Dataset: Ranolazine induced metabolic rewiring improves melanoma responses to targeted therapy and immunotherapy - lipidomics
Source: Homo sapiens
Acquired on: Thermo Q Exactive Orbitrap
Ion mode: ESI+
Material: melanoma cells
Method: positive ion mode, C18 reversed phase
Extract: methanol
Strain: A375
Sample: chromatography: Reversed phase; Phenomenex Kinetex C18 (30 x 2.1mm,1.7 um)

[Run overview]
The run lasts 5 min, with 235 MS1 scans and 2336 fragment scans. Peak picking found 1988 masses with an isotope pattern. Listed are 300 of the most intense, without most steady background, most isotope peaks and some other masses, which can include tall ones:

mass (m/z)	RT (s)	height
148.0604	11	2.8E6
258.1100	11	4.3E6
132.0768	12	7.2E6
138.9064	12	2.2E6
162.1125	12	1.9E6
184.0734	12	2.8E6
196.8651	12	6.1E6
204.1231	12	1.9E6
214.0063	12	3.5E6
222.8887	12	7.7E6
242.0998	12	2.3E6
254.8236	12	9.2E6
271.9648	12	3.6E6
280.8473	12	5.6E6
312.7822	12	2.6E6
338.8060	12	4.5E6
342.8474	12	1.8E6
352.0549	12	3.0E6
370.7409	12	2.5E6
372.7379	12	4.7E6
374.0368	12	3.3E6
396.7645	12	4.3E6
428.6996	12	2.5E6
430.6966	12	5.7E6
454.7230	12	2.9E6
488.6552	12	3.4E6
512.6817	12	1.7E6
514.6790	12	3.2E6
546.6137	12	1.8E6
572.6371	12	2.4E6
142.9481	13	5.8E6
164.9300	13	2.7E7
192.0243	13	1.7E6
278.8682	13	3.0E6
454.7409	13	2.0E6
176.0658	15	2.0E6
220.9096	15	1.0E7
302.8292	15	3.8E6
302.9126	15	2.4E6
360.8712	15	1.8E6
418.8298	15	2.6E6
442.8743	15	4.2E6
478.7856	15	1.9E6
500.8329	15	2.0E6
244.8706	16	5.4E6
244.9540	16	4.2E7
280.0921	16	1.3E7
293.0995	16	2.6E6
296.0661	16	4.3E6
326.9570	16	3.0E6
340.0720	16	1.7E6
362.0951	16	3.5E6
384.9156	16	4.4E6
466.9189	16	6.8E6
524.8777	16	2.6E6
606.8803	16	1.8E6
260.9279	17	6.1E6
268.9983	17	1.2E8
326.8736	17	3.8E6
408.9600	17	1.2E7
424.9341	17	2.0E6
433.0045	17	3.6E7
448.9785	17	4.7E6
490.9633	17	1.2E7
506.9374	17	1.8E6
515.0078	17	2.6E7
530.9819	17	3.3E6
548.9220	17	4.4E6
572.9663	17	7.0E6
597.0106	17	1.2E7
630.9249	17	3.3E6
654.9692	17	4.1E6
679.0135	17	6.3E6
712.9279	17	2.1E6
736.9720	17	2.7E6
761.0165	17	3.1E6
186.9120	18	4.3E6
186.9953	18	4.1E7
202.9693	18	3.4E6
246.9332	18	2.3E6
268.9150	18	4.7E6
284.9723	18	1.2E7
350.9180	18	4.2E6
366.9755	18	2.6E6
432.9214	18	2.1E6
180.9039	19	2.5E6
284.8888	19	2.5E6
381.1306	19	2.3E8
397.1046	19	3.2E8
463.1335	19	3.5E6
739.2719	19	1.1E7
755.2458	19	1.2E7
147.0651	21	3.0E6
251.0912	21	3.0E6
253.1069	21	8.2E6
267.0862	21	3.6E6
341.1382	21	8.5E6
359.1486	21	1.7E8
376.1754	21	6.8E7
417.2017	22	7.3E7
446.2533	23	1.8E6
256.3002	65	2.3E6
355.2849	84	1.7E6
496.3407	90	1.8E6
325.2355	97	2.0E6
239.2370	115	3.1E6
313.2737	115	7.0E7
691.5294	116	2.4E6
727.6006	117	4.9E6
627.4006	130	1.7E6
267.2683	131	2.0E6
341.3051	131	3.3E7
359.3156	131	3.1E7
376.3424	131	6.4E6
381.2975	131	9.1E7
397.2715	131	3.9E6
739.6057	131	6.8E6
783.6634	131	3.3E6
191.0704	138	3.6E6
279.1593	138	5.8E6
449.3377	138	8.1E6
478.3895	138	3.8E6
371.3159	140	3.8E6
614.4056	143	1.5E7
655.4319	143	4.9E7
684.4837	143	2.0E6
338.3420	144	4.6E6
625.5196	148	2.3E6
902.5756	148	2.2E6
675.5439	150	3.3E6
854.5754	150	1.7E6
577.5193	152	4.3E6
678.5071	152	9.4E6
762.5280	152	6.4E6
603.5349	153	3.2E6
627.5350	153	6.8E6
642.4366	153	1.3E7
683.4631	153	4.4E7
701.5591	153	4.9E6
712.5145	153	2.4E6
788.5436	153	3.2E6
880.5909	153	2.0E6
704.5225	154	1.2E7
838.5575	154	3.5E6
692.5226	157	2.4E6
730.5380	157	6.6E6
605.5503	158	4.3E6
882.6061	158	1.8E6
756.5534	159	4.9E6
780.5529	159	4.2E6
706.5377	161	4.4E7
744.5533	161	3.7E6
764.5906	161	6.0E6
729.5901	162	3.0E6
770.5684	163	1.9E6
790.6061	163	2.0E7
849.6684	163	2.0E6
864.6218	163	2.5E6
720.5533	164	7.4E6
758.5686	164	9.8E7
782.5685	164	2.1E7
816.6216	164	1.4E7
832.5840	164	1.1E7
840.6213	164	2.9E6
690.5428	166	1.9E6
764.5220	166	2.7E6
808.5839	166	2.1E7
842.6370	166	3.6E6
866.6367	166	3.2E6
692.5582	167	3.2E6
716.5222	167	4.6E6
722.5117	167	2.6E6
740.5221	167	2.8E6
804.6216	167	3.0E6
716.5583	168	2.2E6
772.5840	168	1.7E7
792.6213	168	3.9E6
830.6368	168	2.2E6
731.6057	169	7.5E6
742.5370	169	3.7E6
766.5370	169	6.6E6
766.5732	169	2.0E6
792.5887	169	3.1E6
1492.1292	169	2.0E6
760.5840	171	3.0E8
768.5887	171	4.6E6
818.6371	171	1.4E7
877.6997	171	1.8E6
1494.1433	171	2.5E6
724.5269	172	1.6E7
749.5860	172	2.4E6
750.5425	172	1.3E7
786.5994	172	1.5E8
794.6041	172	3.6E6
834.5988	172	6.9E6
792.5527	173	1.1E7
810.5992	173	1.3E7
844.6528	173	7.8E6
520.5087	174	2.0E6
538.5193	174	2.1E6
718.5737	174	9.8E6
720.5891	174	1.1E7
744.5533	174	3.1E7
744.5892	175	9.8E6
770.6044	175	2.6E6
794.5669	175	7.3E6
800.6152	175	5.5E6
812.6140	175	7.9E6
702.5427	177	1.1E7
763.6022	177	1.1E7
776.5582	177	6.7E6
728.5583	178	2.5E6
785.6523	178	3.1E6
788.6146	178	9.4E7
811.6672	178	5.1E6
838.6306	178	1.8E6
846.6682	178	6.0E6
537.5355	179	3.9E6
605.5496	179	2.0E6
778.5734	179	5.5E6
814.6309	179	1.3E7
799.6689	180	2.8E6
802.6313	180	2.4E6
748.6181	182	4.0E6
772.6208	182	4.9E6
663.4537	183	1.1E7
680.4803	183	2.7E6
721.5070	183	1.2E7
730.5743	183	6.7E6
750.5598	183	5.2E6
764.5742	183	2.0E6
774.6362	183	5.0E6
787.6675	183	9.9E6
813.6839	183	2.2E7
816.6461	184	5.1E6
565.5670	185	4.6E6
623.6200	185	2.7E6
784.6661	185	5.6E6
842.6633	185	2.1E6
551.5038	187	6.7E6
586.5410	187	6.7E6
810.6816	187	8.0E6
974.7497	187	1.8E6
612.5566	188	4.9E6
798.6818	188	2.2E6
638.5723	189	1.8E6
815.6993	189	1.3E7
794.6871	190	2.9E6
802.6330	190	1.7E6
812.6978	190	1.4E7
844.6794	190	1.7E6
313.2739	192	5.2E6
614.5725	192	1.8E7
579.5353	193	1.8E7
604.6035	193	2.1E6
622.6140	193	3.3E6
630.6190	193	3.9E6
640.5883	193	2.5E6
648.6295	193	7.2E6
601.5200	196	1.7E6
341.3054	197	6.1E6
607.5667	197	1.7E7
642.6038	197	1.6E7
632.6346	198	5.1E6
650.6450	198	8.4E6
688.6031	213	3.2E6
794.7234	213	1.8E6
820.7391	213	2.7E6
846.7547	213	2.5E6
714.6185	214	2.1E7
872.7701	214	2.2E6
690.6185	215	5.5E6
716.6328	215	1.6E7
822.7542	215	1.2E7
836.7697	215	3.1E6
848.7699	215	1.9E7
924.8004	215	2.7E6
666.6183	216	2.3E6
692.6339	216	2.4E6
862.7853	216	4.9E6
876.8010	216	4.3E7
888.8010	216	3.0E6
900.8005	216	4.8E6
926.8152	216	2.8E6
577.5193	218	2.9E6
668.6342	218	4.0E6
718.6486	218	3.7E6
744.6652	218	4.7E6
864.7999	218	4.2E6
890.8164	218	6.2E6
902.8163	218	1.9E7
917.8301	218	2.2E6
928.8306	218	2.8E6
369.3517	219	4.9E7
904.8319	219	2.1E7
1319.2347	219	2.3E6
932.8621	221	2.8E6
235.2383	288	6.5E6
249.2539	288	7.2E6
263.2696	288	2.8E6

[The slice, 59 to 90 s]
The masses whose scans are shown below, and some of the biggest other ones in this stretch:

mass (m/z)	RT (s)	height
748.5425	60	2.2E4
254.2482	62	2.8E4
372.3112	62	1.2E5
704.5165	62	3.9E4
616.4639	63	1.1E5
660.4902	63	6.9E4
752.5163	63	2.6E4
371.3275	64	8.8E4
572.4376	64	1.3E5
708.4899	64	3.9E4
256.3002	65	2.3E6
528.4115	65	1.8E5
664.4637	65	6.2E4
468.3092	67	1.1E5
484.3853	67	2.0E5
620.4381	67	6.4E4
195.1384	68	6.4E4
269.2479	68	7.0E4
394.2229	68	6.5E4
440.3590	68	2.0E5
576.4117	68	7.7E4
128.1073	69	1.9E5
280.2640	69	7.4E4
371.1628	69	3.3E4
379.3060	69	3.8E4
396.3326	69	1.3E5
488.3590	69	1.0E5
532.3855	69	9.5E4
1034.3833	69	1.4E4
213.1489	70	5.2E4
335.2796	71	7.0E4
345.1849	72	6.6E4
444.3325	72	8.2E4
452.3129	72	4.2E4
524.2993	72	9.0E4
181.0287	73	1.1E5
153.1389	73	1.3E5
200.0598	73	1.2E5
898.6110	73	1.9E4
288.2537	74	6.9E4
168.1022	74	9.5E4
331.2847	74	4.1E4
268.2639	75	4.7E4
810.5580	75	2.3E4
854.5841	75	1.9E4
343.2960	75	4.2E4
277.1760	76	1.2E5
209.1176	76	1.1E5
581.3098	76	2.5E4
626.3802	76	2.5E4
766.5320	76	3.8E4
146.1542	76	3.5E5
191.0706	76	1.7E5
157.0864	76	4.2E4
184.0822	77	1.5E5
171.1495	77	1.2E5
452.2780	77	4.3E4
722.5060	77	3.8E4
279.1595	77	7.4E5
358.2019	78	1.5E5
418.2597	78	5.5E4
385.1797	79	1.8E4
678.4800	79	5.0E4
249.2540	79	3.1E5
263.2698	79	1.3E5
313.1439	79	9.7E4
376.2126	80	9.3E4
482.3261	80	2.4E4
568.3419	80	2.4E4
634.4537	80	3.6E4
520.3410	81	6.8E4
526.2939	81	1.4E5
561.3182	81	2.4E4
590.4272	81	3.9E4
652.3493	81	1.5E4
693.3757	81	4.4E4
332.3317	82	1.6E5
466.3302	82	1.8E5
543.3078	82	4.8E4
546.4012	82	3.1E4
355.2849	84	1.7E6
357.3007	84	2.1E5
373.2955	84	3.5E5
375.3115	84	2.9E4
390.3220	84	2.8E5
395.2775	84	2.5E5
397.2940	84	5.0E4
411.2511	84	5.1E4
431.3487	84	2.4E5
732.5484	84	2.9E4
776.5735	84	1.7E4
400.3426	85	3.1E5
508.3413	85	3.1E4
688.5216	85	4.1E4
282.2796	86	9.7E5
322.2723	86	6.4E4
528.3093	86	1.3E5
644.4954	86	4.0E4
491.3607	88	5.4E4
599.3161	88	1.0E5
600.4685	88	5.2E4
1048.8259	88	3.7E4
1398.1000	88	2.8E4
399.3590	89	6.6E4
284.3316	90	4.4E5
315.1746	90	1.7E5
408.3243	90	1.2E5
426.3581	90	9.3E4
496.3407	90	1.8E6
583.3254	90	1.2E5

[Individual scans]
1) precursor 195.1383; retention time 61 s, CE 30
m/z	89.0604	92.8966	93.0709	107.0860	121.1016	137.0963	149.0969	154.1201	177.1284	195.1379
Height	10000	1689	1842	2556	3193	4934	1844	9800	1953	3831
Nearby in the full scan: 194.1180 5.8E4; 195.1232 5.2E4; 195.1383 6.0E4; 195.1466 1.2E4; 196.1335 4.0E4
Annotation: Ion C12H19O2+, likely [M+H]+ of C12H18O2; structure open. Estimated probability 0.95.
Structure candidates for C12H18O2 [M+H]+, most likely first: C=C(C)C1CC=C(C)C(OC(C)=O)C1, p=0.10; none of these, p=0.90
Assigned peaks: m/z 93.0709 C7H9+; m/z 107.0860 C8H11+ (C4H8O2 lost); m/z 121.1016 C9H13+ (C3H6O2 lost); m/z 137.0963 C9H13O+ (C3H6O lost); m/z 149.0969 C10H13O+ (C2H6O lost); m/z 177.1284 C12H17O+ (H2O lost); m/z 195.1379 precursor

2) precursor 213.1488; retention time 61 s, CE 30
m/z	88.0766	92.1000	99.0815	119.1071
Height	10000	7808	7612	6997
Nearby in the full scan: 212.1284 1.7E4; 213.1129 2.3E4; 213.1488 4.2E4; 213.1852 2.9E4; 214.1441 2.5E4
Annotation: Best ion formula, uncertain: C12H21O3+. This scan alone may not settle the call. The spectrum may be mixed.

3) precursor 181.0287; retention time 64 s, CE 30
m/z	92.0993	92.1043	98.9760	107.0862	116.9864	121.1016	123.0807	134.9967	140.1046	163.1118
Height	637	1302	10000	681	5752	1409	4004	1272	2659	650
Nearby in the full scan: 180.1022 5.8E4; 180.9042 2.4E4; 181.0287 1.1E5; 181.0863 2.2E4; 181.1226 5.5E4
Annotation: Likely calcium adduct ion: CaC6H9N2O2+. Estimated probability 0.53. The spectrum may be mixed.

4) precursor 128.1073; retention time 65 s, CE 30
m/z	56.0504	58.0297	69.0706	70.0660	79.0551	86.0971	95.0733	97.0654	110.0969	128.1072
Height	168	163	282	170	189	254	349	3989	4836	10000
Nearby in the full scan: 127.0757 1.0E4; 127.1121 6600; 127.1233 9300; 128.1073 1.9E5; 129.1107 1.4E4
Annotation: Ion C7H14NO+, likely [M+H]+ of C7H13NO; structure open. Estimated probability 0.91.
Structure candidates for C7H13NO [M+H]+, most likely first: 5-methyliminohexan-2-one, CN=C(C)CCC(C)=O, p=0.21; none of these, p=0.79
Assigned peaks: m/z 69.0706 C5H9+ (C2H5NO lost); m/z 86.0971 C5H12N+ (C2H2O lost); m/z 97.0654 C6H9O+ (CH5N lost); m/z 110.0969 C7H12N+ (H2O lost); m/z 128.1072 precursor

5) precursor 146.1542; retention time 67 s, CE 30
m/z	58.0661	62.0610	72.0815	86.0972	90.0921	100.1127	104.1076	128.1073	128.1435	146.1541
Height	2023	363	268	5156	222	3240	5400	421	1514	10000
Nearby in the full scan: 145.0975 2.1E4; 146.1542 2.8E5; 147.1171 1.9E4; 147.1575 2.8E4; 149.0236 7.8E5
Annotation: Ion C8H20NO+, likely [M+H]+ of C8H19NO; structure open. Estimated probability 0.90. Likely class: Organonitrogen compounds.
Structure candidates for C8H19NO [M+H]+, most likely first: N-ethyl-N-propylpropan-1-amine oxide, CCC[N+]([O-])(CC)CCC, p=0.31; CCCC[N+](C)([O-])CCC (in silico), p=0.06; none of these, p=0.63
Assigned peaks: m/z 58.0661 C3H8N+ (C5H12O lost); m/z 62.0610 C2H8NO+ (C6H12 lost); m/z 72.0815 C4H10N+ (C4H10O lost); m/z 86.0972 C5H12N+ (C3H8O lost); m/z 90.0921 C4H12NO+ (C4H8 lost); m/z 100.1127 C6H14N+ (C2H6O lost); m/z 104.1076 C5H14NO+ (C3H6 lost); m/z 128.1435 C8H18N+ (H2O lost); m/z 146.1541 precursor

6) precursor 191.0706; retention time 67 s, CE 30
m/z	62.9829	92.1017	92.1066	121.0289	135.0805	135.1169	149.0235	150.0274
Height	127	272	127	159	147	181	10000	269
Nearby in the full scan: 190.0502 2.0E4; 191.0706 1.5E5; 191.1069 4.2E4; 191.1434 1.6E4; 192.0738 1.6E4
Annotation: Ion formula C11H11O3+; adduct and structure open. Estimated probability 0.96.
Assigned peaks: m/z 149.0235 C8H5O3+ (C3H6 lost)

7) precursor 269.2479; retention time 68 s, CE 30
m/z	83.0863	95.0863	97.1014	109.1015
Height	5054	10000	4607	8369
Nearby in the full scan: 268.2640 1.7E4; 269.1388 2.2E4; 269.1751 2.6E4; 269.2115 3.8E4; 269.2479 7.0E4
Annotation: Ion formula C17H33O2+; adduct and structure open. Estimated probability 0.94.
Assigned peaks: m/z 83.0863 C6H11+; m/z 95.0863 C7H11+; m/z 97.1014 C7H13+; m/z 109.1015 C8H13+

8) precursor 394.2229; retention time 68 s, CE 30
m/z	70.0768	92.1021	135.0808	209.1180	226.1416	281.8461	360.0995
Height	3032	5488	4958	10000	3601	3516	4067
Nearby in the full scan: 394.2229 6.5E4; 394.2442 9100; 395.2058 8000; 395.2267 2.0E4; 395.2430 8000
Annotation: Best ion formula, uncertain: C21H32NO6+. This scan alone may not settle the call.

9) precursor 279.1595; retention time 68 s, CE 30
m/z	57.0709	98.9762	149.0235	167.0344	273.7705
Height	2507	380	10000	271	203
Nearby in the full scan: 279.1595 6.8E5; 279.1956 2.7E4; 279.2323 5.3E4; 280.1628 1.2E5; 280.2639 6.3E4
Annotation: Ion C16H23O4+, likely [M+H]+ of C16H22O4; structure open. Estimated probability 1.00. Likely class: Benzene and substituted derivatives.
Assigned peaks: m/z 57.0709 C4H9+; m/z 149.0235 C8H5O3+

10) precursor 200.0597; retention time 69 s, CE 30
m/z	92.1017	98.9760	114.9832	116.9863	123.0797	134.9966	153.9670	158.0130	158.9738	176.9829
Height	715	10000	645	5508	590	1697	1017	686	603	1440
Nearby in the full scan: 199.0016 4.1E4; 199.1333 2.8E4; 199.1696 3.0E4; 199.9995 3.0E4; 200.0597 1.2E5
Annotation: Likely calcium adduct ion: CaC7H14NO3+. Estimated probability 0.78.

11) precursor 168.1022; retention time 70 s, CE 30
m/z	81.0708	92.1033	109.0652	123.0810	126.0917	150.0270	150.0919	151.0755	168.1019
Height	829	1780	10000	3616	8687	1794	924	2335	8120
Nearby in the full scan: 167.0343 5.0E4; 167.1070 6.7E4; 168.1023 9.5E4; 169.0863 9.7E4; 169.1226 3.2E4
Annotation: Ion C9H14NO2+, likely [M+H]+ of C9H13NO2; structure open. Estimated probability 0.76.
Structure candidates, most likely first: Azaspirodecanedione, O=C1CC2(CCCC2)CC(=O)N1 as [M+H]+, p=0.48; p-Tolyl acetate, CC(=O)Oc1ccc(C)cc1 as [M+NH4]+, p=0.12; o-Tolyl acetate, CC(=O)Oc1ccccc1C as [M+NH4]+, p=0.04; none of these, p=0.36
Assigned peaks: m/z 81.0708 C6H9+ (C3H5NO2 lost); m/z 109.0652 C7H9O+ (C2H5NO lost); m/z 123.0810 C8H11O+ (CH3NO lost); m/z 126.0917 C7H12NO+ (C2H2O lost); m/z 150.0919 C9H12NO+ (H2O lost); m/z 151.0755 C9H11O2+ (NH3 lost); m/z 168.1019 precursor

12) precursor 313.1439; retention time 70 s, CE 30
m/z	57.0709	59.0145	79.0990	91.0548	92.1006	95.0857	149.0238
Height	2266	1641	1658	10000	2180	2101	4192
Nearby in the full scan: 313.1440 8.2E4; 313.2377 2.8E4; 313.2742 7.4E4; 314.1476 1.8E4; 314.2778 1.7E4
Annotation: Benzyl butyl phthalate, CCCCOC(=O)c1ccccc1C(=O)OCc1ccccc1 or a close isomer (C19H20O4, [M+H]+). Estimated probability 0.90. Likely class: Benzene and substituted derivatives.
Assigned peaks: m/z 57.0709 C4H9+; m/z 91.0548 C7H7+; m/z 95.0857 C7H11+; m/z 149.0238 C8H5O3+

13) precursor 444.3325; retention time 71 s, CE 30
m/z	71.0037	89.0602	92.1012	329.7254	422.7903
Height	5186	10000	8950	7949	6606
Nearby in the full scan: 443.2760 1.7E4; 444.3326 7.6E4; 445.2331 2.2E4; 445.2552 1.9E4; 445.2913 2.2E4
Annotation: Best ion formula, uncertain: C24H46NO6+. Much of the strong signal is not assigned to this ion.

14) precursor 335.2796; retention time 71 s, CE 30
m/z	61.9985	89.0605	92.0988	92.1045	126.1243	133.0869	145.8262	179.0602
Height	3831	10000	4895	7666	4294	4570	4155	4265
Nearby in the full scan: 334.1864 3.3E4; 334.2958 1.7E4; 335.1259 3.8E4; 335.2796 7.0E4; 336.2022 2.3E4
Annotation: Best ion formula, uncertain: C18H39O5+. Much of the strong signal is not assigned to this ion. The spectrum may be mixed.

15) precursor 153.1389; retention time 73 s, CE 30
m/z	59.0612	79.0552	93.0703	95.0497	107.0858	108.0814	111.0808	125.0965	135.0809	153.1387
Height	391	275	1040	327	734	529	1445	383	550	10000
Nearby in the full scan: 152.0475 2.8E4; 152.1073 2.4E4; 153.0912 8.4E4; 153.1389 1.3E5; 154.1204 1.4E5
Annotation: Best ion formula, uncertain: C9H17N2+. Estimated probability 0.83. The spectrum may be mixed.
Assigned peaks: m/z 59.0612 C2H7N2+ (C7H10 lost); m/z 79.0552 C6H7+ (C3H10N2 lost); m/z 93.0703 C7H9+ (C2H8N2 lost); m/z 107.0858 C8H11+ (CH6N2 lost); m/z 108.0814 C7H10N+ (C2H7N lost); m/z 153.1387 precursor

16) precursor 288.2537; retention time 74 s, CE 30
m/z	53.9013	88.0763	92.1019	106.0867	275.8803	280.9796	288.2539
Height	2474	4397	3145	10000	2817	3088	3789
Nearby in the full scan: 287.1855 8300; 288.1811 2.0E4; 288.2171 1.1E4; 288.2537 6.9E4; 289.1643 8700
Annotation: [M+H]+ of C16H33NO3; probably Lauryl diethanolamide, CCCCCCCCCCCC(=O)N(CCO)CCO or a near isomer. Estimated probability 0.77. Likely class: Fatty Acyls. This scan alone may not settle the call.
Structure candidates for C16H33NO3 [M+H]+, most likely first: Lauryl diethanolamide, CCCCCCCCCCCC(=O)N(CCO)CCO, p=0.44; none of these, p=0.56
Assigned peaks: m/z 88.0763 C4H10NO+; m/z 106.0867 C4H12NO2+; m/z 288.2539 precursor

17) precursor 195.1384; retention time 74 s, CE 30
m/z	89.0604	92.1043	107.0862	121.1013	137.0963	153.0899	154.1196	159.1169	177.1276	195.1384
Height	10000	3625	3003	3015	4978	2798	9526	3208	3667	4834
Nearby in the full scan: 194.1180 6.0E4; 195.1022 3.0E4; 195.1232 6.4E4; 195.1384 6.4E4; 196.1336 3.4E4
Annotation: Ion C12H19O2+, likely [M+H]+ of C12H18O2; structure open. Estimated probability 0.93.
Structure candidates for C12H18O2 [M+H]+, most likely first: C=C(C)C1CC=C(C)C(OC(C)=O)C1, p=0.10; none of these, p=0.90
Assigned peaks: m/z 107.0862 C8H11+ (C4H8O2 lost); m/z 121.1013 C9H13+ (C3H6O2 lost); m/z 137.0963 C9H13O+ (C3H6O lost); m/z 159.1169 C12H15+ (2 H2O lost); m/z 177.1276 C12H17O+ (H2O lost); m/z 195.1384 precursor

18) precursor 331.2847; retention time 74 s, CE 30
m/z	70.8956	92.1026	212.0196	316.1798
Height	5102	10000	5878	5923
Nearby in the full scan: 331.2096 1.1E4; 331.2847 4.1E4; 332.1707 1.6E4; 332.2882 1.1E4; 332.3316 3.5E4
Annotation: Ion formula C19H39O4+; adduct and structure open. This scan alone may not settle the call. Much of the strong signal is not assigned to this ion. The spectrum may be mixed.

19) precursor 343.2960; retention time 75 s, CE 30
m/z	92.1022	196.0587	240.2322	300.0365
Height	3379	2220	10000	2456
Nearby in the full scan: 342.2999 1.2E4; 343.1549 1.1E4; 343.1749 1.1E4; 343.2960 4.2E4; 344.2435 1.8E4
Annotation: Best ion formula, uncertain: C19H39N2O3+. The spectrum may be mixed.

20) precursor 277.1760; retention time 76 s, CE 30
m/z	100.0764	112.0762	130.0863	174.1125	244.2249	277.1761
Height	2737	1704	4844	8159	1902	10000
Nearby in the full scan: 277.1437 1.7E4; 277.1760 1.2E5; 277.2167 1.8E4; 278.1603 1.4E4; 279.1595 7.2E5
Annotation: Best ion formula, uncertain: C12H25N2O5+. Estimated probability 0.81.
Assigned peaks: m/z 100.0764 C5H10NO+; m/z 112.0762 C6H10NO+; m/z 130.0863 C6H12NO2+; m/z 174.1125 C8H16NO3+; m/z 277.1761 precursor

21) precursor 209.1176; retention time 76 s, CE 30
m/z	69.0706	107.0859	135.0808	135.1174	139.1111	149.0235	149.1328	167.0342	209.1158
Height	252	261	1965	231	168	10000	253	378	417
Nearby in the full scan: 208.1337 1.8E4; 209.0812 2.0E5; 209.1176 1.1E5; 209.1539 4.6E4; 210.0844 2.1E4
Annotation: Ion formula C12H17O3+; adduct and structure open. This scan alone may not settle the call. Much of the strong signal is not assigned to this ion. The spectrum may be mixed.

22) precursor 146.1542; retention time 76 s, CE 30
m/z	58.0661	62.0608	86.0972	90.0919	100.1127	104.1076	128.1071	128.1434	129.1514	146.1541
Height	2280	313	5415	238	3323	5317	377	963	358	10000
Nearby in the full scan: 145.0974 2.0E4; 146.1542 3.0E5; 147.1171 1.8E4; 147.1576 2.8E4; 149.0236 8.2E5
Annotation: Ion C8H20NO+, likely [M+H]+ of C8H19NO; structure open. Estimated probability 0.90. Likely class: Organonitrogen compounds.
Structure candidates for C8H19NO [M+H]+, most likely first: N-ethyl-N-propylpropan-1-amine oxide, CCC[N+]([O-])(CC)CCC, p=0.31; CCCC[N+](C)([O-])CCC (in silico), p=0.06; none of these, p=0.63
Assigned peaks: m/z 58.0661 C3H8N+ (C5H12O lost); m/z 62.0608 C2H8NO+ (C6H12 lost); m/z 86.0972 C5H12N+ (C3H8O lost); m/z 90.0919 C4H12NO+ (C4H8 lost); m/z 100.1127 C6H14N+ (C2H6O lost); m/z 104.1076 C5H14NO+ (C3H6 lost); m/z 128.1434 C8H18N+ (H2O lost); m/z 146.1541 precursor

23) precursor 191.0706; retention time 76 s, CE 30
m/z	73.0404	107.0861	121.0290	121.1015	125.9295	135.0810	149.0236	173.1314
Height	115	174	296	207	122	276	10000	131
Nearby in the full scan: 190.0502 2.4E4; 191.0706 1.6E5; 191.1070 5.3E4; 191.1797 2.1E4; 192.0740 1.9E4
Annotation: Ion formula C11H11O3+; adduct and structure open. Estimated probability 0.96.
Assigned peaks: m/z 149.0236 C8H5O3+ (C3H6 lost)

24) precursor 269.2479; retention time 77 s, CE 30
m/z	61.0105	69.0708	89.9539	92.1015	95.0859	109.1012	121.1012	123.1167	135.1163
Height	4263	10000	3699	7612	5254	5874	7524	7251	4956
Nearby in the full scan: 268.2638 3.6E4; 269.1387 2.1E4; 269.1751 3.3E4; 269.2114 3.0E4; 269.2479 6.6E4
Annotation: Ion formula C17H33O2+; adduct and structure open. Estimated probability 0.99.
Assigned peaks: m/z 69.0708 C5H9+; m/z 95.0859 C7H11+; m/z 109.1012 C8H13+; m/z 121.1012 C9H13+; m/z 123.1167 C9H15+

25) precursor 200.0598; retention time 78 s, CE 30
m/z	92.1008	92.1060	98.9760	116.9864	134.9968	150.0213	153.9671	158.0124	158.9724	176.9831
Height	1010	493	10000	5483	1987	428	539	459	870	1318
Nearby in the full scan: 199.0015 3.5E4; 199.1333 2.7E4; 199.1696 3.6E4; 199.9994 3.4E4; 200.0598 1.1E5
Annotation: Likely calcium adduct ion: CaC7H14NO3+. Estimated probability 0.78. The spectrum may be mixed.

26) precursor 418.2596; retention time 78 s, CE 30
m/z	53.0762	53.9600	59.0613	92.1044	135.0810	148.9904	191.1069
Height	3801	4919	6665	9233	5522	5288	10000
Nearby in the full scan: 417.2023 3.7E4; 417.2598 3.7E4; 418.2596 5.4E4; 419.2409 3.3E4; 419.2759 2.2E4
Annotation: Ion formula C24H36NO5+; adduct and structure open. This scan alone may not settle the call. Much of the strong signal is not assigned to this ion. The spectrum may be mixed.

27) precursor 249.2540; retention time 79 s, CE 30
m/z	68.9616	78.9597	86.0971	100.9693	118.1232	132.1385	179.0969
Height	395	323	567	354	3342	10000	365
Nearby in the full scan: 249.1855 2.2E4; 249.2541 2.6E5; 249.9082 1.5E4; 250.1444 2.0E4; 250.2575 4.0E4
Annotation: Fragments with one fitting formula: 132.1385 C7H18NO+, 118.1232 C6H16NO+. Formula: undetermined. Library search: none.

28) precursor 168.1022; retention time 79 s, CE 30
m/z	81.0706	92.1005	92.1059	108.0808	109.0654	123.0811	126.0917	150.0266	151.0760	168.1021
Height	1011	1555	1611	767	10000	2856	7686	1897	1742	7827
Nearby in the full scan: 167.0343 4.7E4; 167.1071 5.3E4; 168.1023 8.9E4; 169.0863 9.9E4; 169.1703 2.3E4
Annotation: Ion C9H14NO2+, likely [M+H]+ of C9H13NO2; structure open. Estimated probability 0.75.
Structure candidates, most likely first: Azaspirodecanedione, O=C1CC2(CCCC2)CC(=O)N1 as [M+H]+, p=0.48; p-Tolyl acetate, CC(=O)Oc1ccc(C)cc1 as [M+NH4]+, p=0.12; o-Tolyl acetate, CC(=O)Oc1ccccc1C as [M+NH4]+, p=0.04; none of these, p=0.36
Assigned peaks: m/z 81.0706 C6H9+ (C3H5NO2 lost); m/z 108.0808 C7H10N+ (C2H4O2 lost); m/z 109.0654 C7H9O+ (C2H5NO lost); m/z 123.0811 C8H11O+ (CH3NO lost); m/z 126.0917 C7H12NO+ (C2H2O lost); m/z 151.0760 C9H11O2+ (NH3 lost); m/z 168.1021 precursor

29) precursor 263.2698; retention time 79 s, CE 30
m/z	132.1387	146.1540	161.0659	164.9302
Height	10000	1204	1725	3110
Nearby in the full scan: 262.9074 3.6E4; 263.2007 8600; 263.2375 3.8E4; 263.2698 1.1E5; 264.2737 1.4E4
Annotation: Best ion formula, uncertain: C14H35N2O2+. This scan alone may not settle the call. Estimated probability 0.82. The spectrum may be mixed.
Assigned peaks: m/z 132.1387 C7H18NO+; m/z 146.1540 C8H20NO+

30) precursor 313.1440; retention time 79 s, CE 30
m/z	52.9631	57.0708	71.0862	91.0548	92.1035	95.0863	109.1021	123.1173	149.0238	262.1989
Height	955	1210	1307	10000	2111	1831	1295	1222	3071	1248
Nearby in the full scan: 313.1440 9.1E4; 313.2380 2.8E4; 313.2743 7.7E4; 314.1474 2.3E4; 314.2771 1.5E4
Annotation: [M+H]+ of C19H20O4; probably Benzyl butyl phthalate, CCCCOC(=O)c1ccccc1C(=O)OCc1ccccc1 or a near isomer. Estimated probability 0.89. Likely class: Benzene and substituted derivatives. The spectrum may be mixed.
Assigned peaks: m/z 57.0708 C4H9+; m/z 71.0862 C5H11+; m/z 91.0548 C7H7+; m/z 95.0863 C7H11+; m/z 109.1021 C8H13+; m/z 123.1173 C9H15+; m/z 149.0238 C8H5O3+

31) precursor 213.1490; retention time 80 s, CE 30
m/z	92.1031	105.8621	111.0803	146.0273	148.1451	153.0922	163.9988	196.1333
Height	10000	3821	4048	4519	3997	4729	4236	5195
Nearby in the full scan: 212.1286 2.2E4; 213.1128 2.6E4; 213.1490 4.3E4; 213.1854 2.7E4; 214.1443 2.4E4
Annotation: Ion formula C12H21O3+; adduct and structure open. This scan alone may not settle the call. Much of the strong signal is not assigned to this ion. The spectrum may be mixed.

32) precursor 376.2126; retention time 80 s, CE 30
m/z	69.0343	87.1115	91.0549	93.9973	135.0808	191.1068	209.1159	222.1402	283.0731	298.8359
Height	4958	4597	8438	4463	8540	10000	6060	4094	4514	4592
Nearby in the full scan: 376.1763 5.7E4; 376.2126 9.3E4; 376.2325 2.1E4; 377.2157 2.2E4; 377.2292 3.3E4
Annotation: [M+NH4]+ of C21H26O5, probably Bisphenol A (2,3-dihydroxypropyl) glycidyl ether, CC(C)(c1ccc(OCC(O)CO)cc1)c1ccc(OCC2CO2)cc1. The spectrum may be mixed.

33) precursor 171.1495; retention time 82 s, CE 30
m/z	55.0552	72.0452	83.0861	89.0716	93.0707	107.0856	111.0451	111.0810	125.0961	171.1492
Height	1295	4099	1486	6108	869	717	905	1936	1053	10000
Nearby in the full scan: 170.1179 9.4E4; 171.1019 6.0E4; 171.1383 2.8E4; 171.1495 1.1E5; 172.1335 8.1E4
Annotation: [M+H]+ of C9H18N2O; best candidate, uncertain: 3-Cyclohexyl-1,1-dimethylurea, CN(C)C(=O)NC1CCCCC1. Estimated probability 0.61. The spectrum may be mixed.
Structure candidates for C9H18N2O [M+H]+, most likely first: 3-Cyclohexyl-1,1-dimethylurea, CN(C)C(=O)NC1CCCCC1, p=0.61; none of these, p=0.39
Assigned peaks: m/z 55.0552 C4H7+; m/z 72.0452 C3H6NO+ (C6H13N lost); m/z 83.0861 C6H11+ (C3H8N2O lost); m/z 89.0716 C3H9N2O+ (C6H10 lost); m/z 93.0707 C7H9+; m/z 107.0856 C8H11+; m/z 111.0810 C7H11O+ (C2H8N2 lost); m/z 125.0961 C8H13O+ (CH6N2 lost); m/z 171.1492 precursor

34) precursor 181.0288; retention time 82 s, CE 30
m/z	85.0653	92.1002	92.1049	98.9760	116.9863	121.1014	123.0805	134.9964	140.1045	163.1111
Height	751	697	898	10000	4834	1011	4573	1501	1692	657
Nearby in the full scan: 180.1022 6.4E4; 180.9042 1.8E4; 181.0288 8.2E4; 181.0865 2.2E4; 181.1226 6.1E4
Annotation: Likely calcium adduct ion: CaC6H9N2O2+. Estimated probability 0.53. The spectrum may be mixed.

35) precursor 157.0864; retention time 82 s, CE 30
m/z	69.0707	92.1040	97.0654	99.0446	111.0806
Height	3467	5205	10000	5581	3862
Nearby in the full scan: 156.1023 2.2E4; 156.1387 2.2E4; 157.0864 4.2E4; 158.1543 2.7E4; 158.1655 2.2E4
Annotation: Ion C8H13O3+, likely [M+H]+ of C8H12O3; structure open. Estimated probability 0.82.
Assigned peaks: m/z 69.0707 C5H9+ (C3H4O3 lost); m/z 97.0654 C6H9O+ (C2H4O2 lost); m/z 99.0446 C5H7O2+ (C3H6O lost); m/z 111.0806 C7H11O+ (CH2O2 lost)

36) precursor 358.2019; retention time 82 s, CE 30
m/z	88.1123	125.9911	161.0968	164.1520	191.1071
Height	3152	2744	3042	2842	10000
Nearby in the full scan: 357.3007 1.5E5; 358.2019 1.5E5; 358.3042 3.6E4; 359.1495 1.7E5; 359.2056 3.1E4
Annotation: Ion formula C21H28NO4+; adduct and structure open. Estimated probability 0.92. Likely class: Benzene and substituted derivatives.
Assigned peaks: m/z 161.0968 C11H13O+; m/z 191.1071 C12H15O2+

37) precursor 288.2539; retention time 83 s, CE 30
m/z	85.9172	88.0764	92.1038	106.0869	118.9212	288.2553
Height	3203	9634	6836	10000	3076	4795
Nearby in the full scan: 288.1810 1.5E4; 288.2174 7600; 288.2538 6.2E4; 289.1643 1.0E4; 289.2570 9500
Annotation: [M+H]+ of C16H33NO3; a weak lead is Lauryl diethanolamide, CCCCCCCCCCCC(=O)N(CCO)CCO or something close to it. Estimated probability 0.62.
Structure candidates for C16H33NO3 [M+H]+, most likely first: Lauryl diethanolamide, CCCCCCCCCCCC(=O)N(CCO)CCO, p=0.48; none of these, p=0.52
Assigned peaks: m/z 88.0764 C4H10NO+; m/z 106.0869 C4H12NO2+; m/z 288.2553 precursor

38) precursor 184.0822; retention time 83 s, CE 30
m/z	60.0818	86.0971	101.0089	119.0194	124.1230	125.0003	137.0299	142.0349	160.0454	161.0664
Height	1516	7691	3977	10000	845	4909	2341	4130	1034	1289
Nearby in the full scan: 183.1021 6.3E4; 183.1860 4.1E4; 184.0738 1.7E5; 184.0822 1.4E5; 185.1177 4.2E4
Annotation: Precursor loses C3H6 to 142.0349. Formula: undetermined. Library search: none. The spectrum may be mixed.

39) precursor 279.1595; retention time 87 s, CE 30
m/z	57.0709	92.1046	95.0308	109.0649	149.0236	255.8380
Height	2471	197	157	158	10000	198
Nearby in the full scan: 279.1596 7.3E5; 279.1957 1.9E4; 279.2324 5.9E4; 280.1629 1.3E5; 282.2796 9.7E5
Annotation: [M+H]+ of C16H22O4; a weak lead is Dibutyl phthalate, CCCCOC(=O)c1ccccc1C(=O)OCCCC or something close to it. Estimated probability 0.52. Likely class: Benzene and substituted derivatives.
Assigned peaks: m/z 57.0709 C4H9+; m/z 149.0236 C8H5O3+

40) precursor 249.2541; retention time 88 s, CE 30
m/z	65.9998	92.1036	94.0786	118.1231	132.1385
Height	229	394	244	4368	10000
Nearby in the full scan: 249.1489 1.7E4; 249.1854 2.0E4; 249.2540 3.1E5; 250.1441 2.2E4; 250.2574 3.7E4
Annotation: Fragments with one fitting formula: 132.1385 C7H18NO+, 118.1231 C6H16NO+. Formula: undetermined. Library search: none.

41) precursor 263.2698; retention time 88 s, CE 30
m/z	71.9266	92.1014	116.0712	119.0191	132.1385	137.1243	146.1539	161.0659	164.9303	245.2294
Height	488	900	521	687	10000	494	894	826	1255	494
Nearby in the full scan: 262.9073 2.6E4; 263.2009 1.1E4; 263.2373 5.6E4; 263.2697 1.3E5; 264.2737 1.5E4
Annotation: Best ion formula, uncertain: C14H35N2O2+. Estimated probability 0.83. The spectrum may be mixed.
Assigned peaks: m/z 132.1385 C7H18NO+; m/z 146.1539 C8H20NO+

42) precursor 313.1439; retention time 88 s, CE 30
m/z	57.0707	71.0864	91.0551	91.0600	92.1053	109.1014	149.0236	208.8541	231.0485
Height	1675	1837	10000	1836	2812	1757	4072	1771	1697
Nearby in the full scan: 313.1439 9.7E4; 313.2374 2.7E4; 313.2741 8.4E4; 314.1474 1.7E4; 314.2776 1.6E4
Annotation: [M+H]+ of C19H20O4; probably Benzyl butyl phthalate, CCCCOC(=O)c1ccccc1C(=O)OCc1ccccc1 or a near isomer. Estimated probability 0.87. Likely class: Benzene and substituted derivatives. The spectrum may be mixed.
Assigned peaks: m/z 57.0707 C4H9+; m/z 71.0864 C5H11+; m/z 91.0551 C7H7+; m/z 109.1014 C8H13+; m/z 149.0236 C8H5O3+

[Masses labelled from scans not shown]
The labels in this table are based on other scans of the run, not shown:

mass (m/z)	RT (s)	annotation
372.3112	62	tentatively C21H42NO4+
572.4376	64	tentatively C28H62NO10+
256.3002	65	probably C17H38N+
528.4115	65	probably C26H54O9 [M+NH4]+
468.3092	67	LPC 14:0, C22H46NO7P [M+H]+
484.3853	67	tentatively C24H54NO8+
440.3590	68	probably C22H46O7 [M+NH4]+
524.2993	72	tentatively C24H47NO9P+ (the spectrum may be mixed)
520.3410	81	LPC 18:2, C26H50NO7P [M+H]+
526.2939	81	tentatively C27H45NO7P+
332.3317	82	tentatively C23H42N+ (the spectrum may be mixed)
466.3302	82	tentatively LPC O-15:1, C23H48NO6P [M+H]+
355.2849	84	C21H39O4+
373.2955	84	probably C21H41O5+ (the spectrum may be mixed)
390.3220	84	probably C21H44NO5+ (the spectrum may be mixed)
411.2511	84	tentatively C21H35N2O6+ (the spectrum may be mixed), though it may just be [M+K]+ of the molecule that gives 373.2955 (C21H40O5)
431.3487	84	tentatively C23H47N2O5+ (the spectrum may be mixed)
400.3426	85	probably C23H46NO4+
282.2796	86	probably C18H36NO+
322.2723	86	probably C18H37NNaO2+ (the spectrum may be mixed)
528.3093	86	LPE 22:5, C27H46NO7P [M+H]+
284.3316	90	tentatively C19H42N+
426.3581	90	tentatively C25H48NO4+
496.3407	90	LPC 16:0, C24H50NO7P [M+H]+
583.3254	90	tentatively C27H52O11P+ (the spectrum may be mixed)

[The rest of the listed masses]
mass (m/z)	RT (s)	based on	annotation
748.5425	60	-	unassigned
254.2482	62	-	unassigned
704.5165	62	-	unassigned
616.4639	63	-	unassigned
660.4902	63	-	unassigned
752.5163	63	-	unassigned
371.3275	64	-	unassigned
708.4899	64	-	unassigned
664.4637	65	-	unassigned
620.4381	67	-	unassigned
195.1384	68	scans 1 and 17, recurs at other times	probably C12H18O2 [M+H]+ (perhaps background, or a peak's tail)
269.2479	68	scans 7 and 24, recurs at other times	C17H33O2+ (perhaps background, or a peak's tail)
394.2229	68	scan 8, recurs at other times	tentatively C21H32NO6+ (perhaps background, or a peak's tail)
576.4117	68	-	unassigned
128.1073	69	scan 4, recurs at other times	probably C7H13NO [M+H]+ (perhaps background, or a peak's tail)
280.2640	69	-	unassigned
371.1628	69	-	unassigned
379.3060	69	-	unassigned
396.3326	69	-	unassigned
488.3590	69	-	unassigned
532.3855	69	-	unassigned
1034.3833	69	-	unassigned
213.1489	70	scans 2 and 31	tentatively C12H21O3+ (the spectrum may be mixed)
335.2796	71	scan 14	tentatively C18H39O5+ (the spectrum may be mixed)
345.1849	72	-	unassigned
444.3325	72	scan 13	tentatively C24H46NO6+ (the spectrum may be mixed)
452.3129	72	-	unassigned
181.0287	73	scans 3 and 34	probably a calcium adduct ion
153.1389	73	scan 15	tentatively C9H17N2+ (the spectrum may be mixed)
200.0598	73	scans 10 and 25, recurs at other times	probably a calcium adduct ion (perhaps background, or a peak's tail)
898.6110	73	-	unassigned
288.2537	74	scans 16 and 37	likely Lauryl diethanolamide or an isomer, C16H33NO3 [M+H]+, usually a lab contaminant
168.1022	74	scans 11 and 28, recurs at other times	probably C9H13NO2 [M+H]+ (perhaps background, or a peak's tail)
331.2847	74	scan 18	probably C19H39O4+ (the spectrum may be mixed)
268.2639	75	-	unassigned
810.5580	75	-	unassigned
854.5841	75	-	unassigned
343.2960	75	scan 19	tentatively C19H39N2O3+ (the spectrum may be mixed)
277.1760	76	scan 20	tentatively C12H25N2O5+
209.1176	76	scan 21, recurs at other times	probably C12H17O3+ (the spectrum may be mixed) (perhaps background, or a peak's tail)
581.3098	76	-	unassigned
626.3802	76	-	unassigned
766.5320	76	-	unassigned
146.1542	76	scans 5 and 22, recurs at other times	probably C8H19NO [M+H]+ (perhaps background, or a peak's tail)
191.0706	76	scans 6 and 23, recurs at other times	C11H11O3+ (perhaps background, or a peak's tail)
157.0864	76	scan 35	probably C8H12O3 [M+H]+
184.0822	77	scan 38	unassigned
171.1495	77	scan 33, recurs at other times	tentatively 3-Cyclohexyl-1,1-dimethylurea, C9H18N2O [M+H]+ (the spectrum may be mixed) (perhaps background, or a peak's tail)
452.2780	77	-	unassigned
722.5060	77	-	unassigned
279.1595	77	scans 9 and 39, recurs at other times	tentatively Dibutyl phthalate or an isomer, C16H22O4 [M+H]+, usually a lab contaminant (perhaps background, or a peak's tail)
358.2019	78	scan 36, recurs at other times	C21H28NO4+ (perhaps background, or a peak's tail)
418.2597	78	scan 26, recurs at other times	probably C24H36NO5+ (the spectrum may be mixed) (perhaps background, or a peak's tail)
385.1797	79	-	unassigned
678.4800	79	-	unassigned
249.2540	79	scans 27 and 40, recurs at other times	unassigned (perhaps background, or a peak's tail)
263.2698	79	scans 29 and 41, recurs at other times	tentatively C14H35N2O2+ (the spectrum may be mixed) (perhaps background, or a peak's tail)
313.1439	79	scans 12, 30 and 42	Benzyl butyl phthalate or an isomer, C19H20O4 [M+H]+, usually a lab contaminant
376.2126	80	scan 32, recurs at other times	likely Bisphenol A (2,3-dihydroxypropyl) glycidyl ether, C21H26O5 [M+NH4]+ (the spectrum may be mixed), usually a lab contaminant (perhaps background, or a peak's tail)
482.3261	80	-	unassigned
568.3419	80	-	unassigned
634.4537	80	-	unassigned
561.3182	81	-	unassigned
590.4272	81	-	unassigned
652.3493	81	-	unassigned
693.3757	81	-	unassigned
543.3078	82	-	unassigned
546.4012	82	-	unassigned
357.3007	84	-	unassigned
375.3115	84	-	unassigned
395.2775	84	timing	probably [M+Na]+ of the molecule that gives 373.2955 (C21H40O5)
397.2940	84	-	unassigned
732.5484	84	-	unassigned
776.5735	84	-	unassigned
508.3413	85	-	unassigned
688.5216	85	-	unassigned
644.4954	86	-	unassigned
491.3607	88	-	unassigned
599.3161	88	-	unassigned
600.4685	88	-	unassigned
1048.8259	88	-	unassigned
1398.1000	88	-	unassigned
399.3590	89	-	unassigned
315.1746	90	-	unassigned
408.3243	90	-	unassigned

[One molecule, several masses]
- At 84 s, 2 masses probably come from one molecule, C21H40O5: 373.2955 [M+H]+ and 395.2775 [M+Na]+.